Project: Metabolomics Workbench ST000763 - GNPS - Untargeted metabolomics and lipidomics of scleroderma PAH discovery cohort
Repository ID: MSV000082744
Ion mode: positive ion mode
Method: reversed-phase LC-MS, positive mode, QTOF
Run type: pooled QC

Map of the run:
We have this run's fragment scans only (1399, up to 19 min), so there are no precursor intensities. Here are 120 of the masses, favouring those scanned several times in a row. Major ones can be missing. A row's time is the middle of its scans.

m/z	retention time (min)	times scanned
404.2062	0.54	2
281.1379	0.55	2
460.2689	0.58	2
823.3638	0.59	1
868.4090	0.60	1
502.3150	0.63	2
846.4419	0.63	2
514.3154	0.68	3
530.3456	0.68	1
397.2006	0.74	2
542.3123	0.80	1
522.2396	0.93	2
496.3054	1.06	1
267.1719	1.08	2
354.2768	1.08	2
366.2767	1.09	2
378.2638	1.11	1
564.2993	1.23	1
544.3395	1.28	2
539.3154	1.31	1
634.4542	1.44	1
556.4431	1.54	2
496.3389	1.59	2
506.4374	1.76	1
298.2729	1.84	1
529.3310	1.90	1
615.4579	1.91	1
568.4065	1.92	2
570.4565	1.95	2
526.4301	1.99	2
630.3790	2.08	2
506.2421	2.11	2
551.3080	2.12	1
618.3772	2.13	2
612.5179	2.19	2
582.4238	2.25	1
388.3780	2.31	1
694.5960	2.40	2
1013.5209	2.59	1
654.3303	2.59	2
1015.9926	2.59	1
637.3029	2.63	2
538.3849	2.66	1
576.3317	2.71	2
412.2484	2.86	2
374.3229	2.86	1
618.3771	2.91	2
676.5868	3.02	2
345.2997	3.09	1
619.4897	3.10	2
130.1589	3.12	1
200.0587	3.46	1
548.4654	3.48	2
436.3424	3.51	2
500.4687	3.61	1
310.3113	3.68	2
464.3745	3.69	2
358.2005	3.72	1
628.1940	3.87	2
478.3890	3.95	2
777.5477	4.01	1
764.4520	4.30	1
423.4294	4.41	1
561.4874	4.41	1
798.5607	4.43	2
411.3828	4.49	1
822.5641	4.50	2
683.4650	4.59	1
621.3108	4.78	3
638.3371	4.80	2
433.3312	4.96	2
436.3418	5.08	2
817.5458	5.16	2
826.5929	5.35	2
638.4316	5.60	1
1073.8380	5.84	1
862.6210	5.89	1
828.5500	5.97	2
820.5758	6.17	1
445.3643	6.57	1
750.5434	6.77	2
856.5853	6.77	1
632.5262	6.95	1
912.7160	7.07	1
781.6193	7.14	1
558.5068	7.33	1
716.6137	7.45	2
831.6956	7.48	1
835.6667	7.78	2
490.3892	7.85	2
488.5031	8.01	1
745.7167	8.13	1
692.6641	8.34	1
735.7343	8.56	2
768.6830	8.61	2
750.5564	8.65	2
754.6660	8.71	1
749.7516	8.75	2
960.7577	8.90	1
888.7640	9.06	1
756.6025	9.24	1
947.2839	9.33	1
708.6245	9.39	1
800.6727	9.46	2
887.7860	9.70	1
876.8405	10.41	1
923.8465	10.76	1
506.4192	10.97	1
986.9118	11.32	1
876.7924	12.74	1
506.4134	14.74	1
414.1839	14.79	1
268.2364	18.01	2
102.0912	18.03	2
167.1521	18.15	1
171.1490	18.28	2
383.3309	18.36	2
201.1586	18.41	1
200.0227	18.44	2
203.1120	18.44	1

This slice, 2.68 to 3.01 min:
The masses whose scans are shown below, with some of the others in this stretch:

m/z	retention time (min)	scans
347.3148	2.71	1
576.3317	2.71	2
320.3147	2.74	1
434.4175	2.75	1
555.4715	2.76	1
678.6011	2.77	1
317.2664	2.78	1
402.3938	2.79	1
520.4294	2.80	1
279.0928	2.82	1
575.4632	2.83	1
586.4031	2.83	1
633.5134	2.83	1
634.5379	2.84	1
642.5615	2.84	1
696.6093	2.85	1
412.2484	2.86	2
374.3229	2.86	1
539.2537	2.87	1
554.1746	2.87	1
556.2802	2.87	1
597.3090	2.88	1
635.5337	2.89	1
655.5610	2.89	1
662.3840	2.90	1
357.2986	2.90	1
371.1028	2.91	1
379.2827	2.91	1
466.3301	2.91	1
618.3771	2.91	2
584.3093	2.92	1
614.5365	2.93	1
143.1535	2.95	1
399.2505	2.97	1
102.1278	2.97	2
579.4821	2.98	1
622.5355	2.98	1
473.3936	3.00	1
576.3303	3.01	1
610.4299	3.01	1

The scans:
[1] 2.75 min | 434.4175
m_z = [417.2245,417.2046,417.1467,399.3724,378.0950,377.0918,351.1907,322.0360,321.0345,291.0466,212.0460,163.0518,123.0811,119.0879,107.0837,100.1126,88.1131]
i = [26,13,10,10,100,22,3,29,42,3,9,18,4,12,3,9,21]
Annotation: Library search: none. No confident formula. Low-mass fragments fit 100.1126 C6H14N+, 88.1131 C5H14N+.

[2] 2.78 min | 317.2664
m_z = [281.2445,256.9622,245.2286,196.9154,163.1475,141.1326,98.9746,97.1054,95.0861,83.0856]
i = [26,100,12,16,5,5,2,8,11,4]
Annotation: C18H37O4+; most likely C18H36O4 as [M+H]+. No structure assigned.

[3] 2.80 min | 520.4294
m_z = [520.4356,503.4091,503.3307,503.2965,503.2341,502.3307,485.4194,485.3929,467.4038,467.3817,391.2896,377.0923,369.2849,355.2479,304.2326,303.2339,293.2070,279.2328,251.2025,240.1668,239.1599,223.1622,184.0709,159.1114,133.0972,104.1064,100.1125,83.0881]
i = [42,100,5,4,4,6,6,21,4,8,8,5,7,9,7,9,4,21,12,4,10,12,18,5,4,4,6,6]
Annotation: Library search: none. No confident formula. Mass differences fit H2O + NH3 to 485.3929. Low-mass fragments fit 100.1125 C6H14N+.

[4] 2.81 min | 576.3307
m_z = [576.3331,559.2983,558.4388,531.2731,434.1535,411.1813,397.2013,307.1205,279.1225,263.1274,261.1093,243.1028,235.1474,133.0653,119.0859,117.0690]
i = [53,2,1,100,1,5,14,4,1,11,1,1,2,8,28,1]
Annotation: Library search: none. Ranked ion formulas (unconfirmed): C28H51NO9P+, score 0.50; C35H46NO6+, score 0.31. If right, neutral C28H50NO9P, [M+H]+. Assuming C28H51NO9P+: assigned product ions: 531.2731 C26H44O9P+, 411.1813 C17H32O9P+, 397.2013 C17H34O8P+, 263.1274 C15H19O4+, 133.0653 C9H9O+, 119.0859 C9H11+. Mass differences fit C2H7N to 531.2731.

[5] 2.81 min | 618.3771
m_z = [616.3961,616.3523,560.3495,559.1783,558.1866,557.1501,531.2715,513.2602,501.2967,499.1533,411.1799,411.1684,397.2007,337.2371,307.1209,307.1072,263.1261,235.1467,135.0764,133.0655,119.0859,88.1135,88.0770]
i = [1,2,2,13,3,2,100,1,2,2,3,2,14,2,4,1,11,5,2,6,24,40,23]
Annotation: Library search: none. No confident formula. Low-mass fragments fit 119.0859 C9H11+, 88.1135 C5H14N+, 88.0770 C4H10NO+.

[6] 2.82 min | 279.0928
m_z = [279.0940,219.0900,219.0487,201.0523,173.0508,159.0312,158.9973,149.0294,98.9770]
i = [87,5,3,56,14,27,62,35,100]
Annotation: Likely metal adduct ion. Estimated probability 0.56.

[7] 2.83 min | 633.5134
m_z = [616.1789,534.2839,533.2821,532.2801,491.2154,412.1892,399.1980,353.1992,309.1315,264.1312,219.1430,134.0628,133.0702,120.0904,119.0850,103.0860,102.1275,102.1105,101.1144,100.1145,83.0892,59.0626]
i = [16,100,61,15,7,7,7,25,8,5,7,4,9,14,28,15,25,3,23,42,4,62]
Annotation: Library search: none. No confident formula. Low-mass fragments fit 103.0860 C4H11N2O+, 102.1275 C6H16N+.

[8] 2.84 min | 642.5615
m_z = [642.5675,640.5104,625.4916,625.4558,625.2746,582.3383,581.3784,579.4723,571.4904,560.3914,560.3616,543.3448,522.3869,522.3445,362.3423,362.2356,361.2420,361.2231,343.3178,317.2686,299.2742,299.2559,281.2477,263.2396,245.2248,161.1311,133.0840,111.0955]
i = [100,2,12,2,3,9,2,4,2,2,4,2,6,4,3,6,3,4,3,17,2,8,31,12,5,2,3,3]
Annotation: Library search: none. No confident formula.

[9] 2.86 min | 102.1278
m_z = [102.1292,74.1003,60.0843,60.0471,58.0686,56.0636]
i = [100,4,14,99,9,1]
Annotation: Best ion formula, uncertain: C6H16N+.

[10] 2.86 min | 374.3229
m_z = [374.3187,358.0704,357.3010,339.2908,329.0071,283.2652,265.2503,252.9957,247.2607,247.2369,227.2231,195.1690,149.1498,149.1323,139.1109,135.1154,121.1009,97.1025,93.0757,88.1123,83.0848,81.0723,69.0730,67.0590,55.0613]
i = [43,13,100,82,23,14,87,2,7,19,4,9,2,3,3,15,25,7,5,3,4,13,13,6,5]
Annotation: Probably MG 18:1, C21H40O4, as [M+NH4]+. Estimated probability 0.73.
Peaks:
357.3010 C21H41O4+
339.2908 C21H39O3+
283.2652 C18H35O2+
121.1009 C9H13+
97.1025 C7H13+

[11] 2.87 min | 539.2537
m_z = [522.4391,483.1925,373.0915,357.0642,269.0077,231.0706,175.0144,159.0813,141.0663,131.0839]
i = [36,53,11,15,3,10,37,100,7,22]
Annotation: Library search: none. No confident formula. Mass differences fit C4H8 to 483.1925. Low-mass fragments fit 141.0663 C6H9N2O2+.

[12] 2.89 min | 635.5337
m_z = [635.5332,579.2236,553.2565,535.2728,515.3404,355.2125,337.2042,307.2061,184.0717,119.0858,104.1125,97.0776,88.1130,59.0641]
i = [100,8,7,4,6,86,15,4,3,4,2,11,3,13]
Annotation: Best ion formula, uncertain: C38H71N2O5+. Another ion of the same compound would help confirm this.

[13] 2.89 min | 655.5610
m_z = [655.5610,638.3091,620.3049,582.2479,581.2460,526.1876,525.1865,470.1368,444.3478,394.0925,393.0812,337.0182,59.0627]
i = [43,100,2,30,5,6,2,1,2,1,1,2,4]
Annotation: Ion formula C38H75N2O6+; adduct and structure open. Another ion of the same compound would help confirm this. Some main peaks are unassigned, so the spectrum may be mixed.

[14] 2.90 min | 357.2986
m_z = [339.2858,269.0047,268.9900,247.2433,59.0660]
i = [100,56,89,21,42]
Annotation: Elutes with scan 10, and together they fit one molecule, C21H40O4, as [M+NH4]+ there and [M+H]+ here. The ion is then C21H41O4+.

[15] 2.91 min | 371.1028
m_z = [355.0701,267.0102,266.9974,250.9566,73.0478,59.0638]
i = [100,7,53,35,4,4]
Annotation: Likely siloxane background ion. Estimated probability 0.95.

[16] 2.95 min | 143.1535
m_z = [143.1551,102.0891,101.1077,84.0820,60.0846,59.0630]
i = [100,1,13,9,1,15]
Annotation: C8H19N2+; most likely C8H18N2 as [M+H]+. No structure assigned. Estimated probability 0.87. Likely class: Organonitrogen compounds.
Peaks:
143.1551 C8H19N2+ precursor
101.1077 C5H13N2+
84.0820 C5H10N+
Candidates for C8H18N2 [M+H]+, with the chance of each:
N,N'-di(propan-2-yl)ethene-1,2-diamine, CC(C)NC=CNC(C)C 0.06
N,N'-di(propan-2-yl)ethanimidamide, CC(=NC(C)C)NC(C)C 0.06
other 0.88

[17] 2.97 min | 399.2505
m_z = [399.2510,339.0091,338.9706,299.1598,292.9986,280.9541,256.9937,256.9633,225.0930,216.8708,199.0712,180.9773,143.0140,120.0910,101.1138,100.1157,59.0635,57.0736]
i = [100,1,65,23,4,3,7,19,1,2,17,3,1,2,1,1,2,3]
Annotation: Best ion formula, uncertain: C18H40O7P+.

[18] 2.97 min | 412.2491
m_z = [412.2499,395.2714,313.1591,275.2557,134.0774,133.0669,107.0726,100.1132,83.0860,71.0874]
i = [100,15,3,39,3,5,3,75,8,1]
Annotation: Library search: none. No confident formula. Low-mass fragments fit 100.1132 C6H14N+, 83.0860 C6H11+.

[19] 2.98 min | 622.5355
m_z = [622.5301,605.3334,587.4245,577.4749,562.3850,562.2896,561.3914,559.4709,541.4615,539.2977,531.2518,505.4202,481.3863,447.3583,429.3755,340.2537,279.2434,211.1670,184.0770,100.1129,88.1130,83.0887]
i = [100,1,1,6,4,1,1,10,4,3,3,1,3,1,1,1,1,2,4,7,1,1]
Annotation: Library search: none. No confident formula. Low-mass fragments fit 100.1129 C6H14N+, 88.1130 C5H14N+.

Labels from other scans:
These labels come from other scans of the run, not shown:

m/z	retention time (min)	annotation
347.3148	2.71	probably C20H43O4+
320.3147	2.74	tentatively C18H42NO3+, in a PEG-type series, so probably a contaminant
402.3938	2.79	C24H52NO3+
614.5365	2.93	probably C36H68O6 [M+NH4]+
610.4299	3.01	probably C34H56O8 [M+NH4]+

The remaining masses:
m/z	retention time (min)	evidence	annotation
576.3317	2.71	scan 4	no label
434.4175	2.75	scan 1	no label
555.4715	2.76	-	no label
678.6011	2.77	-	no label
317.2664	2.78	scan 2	probably C18H36O4 [M+H]+
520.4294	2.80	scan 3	no label
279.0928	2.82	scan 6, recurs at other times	probably a metal adduct ion (perhaps background, or a peak's tail)
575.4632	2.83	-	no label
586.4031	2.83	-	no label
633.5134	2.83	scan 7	no label
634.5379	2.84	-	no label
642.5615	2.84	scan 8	no label
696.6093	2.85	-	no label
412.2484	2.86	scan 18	no label
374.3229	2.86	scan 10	likely MG 18:1, C21H40O4 [M+NH4]+
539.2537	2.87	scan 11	no label
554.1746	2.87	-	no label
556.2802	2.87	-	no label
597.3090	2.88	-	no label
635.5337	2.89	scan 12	tentatively C38H71N2O5+
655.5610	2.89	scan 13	probably C38H75N2O6+ (the spectrum may be mixed)
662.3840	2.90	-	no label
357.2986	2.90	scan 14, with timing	probably [M+H]+ of the molecule that gives 374.3229 (likely MG 18:1)
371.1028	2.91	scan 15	probably a siloxane background ion
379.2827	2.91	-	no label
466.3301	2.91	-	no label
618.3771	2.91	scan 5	no label
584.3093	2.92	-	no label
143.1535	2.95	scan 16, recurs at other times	probably C8H18N2 [M+H]+ (perhaps background, or a peak's tail)
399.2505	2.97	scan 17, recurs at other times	tentatively C18H40O7P+ (perhaps background, or a peak's tail)
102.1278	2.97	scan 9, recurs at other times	tentatively C6H16N+ (perhaps background, or a peak's tail)
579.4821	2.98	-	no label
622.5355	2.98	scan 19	no label
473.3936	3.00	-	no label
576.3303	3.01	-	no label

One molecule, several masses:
- At 2.86 min, 2 masses probably come from one molecule, likely MG 18:1 (C21H40O4): 374.3229 [M+NH4]+ and 357.2986 [M+H]+.